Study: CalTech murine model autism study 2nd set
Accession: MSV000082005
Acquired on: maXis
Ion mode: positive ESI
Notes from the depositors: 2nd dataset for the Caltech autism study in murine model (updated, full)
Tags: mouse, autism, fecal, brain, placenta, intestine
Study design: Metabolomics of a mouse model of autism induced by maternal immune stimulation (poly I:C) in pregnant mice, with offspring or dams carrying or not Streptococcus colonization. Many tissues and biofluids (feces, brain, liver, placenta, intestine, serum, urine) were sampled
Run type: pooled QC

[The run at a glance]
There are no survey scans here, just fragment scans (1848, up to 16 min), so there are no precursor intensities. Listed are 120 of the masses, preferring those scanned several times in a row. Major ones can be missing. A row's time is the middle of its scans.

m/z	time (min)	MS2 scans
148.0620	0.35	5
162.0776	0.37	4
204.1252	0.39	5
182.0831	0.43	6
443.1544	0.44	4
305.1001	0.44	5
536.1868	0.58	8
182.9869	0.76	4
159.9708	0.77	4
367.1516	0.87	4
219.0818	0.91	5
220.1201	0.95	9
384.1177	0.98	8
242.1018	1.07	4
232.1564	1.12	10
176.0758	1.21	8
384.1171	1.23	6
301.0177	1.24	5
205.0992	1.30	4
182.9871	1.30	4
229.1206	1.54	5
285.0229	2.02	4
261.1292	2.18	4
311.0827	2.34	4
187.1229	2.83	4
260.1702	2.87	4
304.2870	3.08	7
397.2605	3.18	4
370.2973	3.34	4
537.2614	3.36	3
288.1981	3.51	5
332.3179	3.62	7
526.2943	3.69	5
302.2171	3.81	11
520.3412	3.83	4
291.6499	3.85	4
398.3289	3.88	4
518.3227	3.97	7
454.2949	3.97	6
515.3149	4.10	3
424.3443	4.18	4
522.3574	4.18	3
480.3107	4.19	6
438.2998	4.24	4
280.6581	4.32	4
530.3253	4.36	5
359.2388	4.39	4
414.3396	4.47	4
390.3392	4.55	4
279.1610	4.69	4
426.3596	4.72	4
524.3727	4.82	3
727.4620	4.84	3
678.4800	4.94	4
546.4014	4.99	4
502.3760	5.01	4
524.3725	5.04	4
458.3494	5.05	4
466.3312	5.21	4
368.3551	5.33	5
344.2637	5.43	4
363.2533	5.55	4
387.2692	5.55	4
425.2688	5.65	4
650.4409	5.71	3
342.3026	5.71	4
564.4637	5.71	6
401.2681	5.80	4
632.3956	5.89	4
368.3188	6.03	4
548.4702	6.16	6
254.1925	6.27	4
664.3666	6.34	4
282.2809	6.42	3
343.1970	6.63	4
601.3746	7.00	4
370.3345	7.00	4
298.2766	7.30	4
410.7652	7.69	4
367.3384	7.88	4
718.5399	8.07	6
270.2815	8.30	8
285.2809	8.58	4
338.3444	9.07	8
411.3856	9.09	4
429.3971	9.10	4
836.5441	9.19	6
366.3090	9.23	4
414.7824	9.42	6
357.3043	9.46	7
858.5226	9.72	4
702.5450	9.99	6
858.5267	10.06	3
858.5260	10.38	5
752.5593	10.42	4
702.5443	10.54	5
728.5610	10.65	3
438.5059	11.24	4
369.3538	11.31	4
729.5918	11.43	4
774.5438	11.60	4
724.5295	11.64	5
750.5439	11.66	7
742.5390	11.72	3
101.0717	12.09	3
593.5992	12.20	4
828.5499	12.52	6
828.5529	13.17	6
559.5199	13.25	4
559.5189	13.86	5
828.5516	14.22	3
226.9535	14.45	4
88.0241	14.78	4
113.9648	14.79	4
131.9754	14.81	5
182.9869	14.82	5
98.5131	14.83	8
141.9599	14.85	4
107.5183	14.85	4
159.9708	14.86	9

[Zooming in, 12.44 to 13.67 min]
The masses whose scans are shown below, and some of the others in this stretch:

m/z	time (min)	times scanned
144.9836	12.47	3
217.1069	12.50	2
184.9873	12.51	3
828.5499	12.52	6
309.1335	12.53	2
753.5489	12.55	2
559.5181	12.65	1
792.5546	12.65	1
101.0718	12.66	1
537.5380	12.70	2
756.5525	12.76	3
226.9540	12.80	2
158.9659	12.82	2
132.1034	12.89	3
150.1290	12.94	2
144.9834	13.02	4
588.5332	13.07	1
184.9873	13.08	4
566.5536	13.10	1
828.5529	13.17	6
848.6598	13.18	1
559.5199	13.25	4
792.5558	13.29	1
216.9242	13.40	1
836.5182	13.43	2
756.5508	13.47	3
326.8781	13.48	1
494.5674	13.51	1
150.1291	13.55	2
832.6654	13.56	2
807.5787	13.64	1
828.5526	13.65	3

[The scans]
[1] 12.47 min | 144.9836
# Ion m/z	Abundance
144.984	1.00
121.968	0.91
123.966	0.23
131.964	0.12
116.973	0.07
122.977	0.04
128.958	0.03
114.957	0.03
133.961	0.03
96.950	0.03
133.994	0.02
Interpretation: Likely inorganic or metal-containing ion.

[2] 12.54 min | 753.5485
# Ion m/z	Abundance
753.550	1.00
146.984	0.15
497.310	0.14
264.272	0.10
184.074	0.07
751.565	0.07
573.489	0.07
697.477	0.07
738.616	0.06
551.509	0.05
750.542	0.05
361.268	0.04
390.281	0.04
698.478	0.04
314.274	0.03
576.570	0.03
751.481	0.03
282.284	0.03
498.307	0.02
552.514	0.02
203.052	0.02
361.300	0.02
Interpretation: Precursor loses C6H12O6 to 573.489. No confident formula. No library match.

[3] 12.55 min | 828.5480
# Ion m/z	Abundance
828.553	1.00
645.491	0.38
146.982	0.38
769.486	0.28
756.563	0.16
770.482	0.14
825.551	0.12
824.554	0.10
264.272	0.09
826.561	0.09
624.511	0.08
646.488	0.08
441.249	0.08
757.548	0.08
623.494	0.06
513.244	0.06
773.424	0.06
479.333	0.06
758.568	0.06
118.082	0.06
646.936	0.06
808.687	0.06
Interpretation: Ion formula probably C46H80NNaO8P+. Class: Glycerophospholipids. A better scan would help confirm this.
Peak formulas, by exact mass: m/z 146.982 C2H5NaO4P+; m/z 264.272 C18H34N+; m/z 513.244 C27H39NaO6P+; m/z 769.486 C43H71NaO8P+ loss of C3H9N; m/z 770.482 C42H70NNaO8P+ loss of C4H10; m/z 828.553 C46H80NNaO8P+ (precursor)

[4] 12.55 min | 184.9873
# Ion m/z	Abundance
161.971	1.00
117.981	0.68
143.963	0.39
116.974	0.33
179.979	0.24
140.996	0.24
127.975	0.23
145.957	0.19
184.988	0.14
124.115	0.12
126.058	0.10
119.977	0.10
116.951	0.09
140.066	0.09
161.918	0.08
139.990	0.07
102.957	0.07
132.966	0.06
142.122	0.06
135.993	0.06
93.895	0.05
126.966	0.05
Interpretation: Likely inorganic or metal-containing ion.

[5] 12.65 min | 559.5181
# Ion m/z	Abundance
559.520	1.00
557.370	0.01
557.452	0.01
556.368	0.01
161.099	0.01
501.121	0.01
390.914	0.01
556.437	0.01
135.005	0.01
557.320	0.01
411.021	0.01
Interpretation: Composition C34H68N2NaO2+; not identified further. Another ion of the same compound would help confirm this.

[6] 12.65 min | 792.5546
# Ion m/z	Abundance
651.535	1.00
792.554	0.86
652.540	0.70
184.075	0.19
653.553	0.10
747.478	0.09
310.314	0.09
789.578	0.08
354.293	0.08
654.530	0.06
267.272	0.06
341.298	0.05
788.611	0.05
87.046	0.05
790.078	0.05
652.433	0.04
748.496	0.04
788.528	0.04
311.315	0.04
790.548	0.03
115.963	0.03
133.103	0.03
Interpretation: Composition C45H79NO8P+; not identified further.

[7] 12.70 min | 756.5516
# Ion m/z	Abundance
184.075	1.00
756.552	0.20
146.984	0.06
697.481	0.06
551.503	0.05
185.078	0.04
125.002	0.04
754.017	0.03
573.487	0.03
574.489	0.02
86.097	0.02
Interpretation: C42H79NO8P+; most likely C42H78NO8P as [M+H]+. No structure assigned. Class: Glycerophospholipids. A better scan would help confirm this.
Peak formulas, by exact mass: m/z 146.984 C4H4O4P+; m/z 697.481 C39H70O8P+ loss of C3H9N; m/z 756.552 C42H79NO8P+ (precursor)

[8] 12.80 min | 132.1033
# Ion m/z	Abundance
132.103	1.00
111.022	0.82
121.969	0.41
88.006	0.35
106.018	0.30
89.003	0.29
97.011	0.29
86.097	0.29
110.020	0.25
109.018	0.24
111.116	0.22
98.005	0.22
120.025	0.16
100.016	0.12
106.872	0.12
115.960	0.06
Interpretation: Composition C6H14NO2+; not identified further. A better scan would help confirm this. Some main peaks are unassigned, so the spectrum may be mixed.

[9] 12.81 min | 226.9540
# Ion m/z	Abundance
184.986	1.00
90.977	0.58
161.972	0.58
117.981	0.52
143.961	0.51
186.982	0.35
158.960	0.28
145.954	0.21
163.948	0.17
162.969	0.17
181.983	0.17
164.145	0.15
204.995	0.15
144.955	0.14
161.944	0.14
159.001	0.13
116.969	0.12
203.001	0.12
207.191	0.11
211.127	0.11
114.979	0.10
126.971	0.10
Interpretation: Likely salt cluster ion.

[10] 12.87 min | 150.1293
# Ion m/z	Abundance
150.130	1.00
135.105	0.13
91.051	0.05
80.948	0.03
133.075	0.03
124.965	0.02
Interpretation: Ion formula probably C10H16N+.

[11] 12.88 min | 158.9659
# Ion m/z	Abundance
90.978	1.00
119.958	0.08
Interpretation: Likely salt cluster ion. A better scan would help confirm this.

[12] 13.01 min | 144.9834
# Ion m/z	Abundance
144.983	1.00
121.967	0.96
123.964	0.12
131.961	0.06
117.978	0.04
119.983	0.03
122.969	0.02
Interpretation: Likely inorganic or metal-containing ion.

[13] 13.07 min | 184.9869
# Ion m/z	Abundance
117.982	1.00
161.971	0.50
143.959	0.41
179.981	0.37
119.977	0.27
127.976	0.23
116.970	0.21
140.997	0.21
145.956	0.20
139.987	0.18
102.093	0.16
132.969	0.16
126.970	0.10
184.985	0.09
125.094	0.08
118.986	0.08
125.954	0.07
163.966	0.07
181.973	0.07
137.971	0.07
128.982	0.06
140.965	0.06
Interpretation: Likely inorganic or metal-containing ion.

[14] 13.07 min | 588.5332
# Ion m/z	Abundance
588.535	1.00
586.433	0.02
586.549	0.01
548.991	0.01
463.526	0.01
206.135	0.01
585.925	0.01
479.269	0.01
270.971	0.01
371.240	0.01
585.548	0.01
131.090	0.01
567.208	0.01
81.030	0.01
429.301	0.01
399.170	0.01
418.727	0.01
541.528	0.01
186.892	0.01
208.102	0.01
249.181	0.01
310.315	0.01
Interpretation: Composition C36H71NNaO3+; not identified further. Another ion of the same compound would help confirm this.

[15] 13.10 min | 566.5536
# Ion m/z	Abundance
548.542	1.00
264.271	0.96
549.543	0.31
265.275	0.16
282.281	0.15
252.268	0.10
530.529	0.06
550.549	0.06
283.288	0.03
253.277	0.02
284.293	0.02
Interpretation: ceramide; Cer 18:1;O2/18:0; C36H71NO3; [M+H]+. Double-bond positions are not determined.
Peak formulas, by exact mass: m/z 252.268 C17H34N+; m/z 264.271 C18H34N+; m/z 282.281 C18H36NO+; m/z 530.529 C36H68NO+ loss of 2 H2O; m/z 548.542 C36H70NO2+ loss of H2O

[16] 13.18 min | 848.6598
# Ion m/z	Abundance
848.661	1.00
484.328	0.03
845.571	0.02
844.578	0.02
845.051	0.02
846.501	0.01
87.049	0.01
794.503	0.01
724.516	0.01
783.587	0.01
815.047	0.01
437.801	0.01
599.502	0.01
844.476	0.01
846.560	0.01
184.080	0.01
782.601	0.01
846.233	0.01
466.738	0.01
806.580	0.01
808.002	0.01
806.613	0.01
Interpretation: Ion formula probably C48H91NNaO9+. Another ion of the same compound would help confirm this.

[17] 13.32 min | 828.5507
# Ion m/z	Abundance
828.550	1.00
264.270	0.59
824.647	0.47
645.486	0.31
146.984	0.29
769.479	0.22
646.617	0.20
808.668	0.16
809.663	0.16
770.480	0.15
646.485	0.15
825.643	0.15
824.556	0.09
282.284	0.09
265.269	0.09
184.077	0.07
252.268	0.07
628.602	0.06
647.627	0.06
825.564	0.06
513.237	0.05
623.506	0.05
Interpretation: Ion formula probably C46H80NNaO8P+.
Peak formulas, by exact mass: m/z 184.077 C12H10NO+; m/z 282.284 C18H36NO+; m/z 769.479 C43H71NaO8P+ loss of C3H9N; m/z 770.480 C42H70NNaO8P+ loss of C4H10; m/z 828.550 C46H80NNaO8P+ (precursor)

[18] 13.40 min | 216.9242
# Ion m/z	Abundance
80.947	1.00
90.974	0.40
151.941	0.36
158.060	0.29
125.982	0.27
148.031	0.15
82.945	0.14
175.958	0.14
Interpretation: Probably not a sample metabolite as such: salt cluster ion, C2O2ClF3Na3+. A better scan would help confirm this.

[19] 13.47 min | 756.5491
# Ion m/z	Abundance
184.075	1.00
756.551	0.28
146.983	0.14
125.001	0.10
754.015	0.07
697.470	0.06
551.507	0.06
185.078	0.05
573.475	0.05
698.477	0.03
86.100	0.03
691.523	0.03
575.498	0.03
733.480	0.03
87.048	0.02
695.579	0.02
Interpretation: A weak lead: PC 34:3, C42H78NO8P, [M+H]+. A better scan would help confirm this.
Peak formulas, by exact mass: m/z 125.001 C2H6O4P+; m/z 551.507 C35H67O4+

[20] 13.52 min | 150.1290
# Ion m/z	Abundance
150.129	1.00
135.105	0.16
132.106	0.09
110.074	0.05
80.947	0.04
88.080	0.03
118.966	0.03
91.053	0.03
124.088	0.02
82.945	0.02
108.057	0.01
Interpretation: Composition C10H16N+; not identified further. A better scan would help confirm this.

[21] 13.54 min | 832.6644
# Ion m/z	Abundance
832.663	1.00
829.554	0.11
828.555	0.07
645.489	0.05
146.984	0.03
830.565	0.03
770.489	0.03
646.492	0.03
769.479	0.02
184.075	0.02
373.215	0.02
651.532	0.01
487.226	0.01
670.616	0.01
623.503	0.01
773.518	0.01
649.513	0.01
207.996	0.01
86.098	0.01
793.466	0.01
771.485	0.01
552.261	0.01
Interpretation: Ion formula probably C48H91NNaO8+.

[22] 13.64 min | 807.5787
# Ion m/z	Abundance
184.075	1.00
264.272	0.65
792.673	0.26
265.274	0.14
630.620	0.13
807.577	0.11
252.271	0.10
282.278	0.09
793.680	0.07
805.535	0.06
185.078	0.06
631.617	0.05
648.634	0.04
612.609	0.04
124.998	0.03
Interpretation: Ion formula probably C46H81NO8P+. The selected precursor is its M+1 isotope peak.

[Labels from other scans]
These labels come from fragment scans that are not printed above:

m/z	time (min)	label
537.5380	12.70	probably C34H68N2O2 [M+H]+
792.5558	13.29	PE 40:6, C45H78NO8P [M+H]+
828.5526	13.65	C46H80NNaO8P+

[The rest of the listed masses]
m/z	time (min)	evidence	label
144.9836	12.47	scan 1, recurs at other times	probably an inorganic or metal-containing ion (perhaps background, or a peak's tail)
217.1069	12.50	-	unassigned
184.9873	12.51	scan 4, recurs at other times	probably an inorganic or metal-containing ion (perhaps background, or a peak's tail)
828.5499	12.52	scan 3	tentatively C46H80NNaO8P+
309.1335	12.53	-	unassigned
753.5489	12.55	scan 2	unassigned
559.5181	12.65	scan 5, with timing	probably [M+Na]+ of the molecule that gives 537.5380 (C34H68N2O2)
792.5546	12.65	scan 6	probably C45H79NO8P+
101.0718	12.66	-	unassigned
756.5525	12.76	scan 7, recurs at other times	probably C42H78NO8P [M+H]+ (perhaps background, or a peak's tail)
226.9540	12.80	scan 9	probably a salt cluster ion
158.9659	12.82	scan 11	probably a salt cluster ion
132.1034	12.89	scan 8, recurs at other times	probably C6H14NO2+ (the spectrum may be mixed) (perhaps background, or a peak's tail)
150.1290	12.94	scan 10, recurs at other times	tentatively C10H16N+ (perhaps background, or a peak's tail)
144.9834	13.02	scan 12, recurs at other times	probably an inorganic or metal-containing ion (perhaps background, or a peak's tail)
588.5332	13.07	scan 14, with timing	probably [M+Na]+ of the molecule that gives 566.5536 (Cer 18:1;O2/18:0)
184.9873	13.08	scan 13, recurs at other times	probably an inorganic or metal-containing ion (perhaps background, or a peak's tail)
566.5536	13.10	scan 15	Cer 18:1;O2/18:0, C36H71NO3 [M+H]+
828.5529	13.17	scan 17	tentatively C46H80NNaO8P+
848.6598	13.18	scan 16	tentatively C48H91NNaO9+
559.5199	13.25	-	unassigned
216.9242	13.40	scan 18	probably a salt cluster ion
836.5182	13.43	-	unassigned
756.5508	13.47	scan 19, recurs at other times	tentatively PC 34:3, C42H78NO8P [M+H]+ (perhaps background, or a peak's tail)
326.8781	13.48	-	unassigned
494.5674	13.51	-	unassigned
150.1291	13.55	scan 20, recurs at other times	probably C10H16N+ (perhaps background, or a peak's tail)
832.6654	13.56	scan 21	tentatively C48H91NNaO8+
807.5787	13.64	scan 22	perhaps an isotope peak of C46H81NO8P+

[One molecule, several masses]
- At 12.70 min, 2 masses probably come from one molecule, C34H68N2O2: 537.5380 [M+H]+ and 559.5181 [M+Na]+.
- At 13.10 min, 2 masses probably come from one molecule, Cer 18:1;O2/18:0 (C36H71NO3): 566.5536 [M+H]+ and 588.5332 [M+Na]+.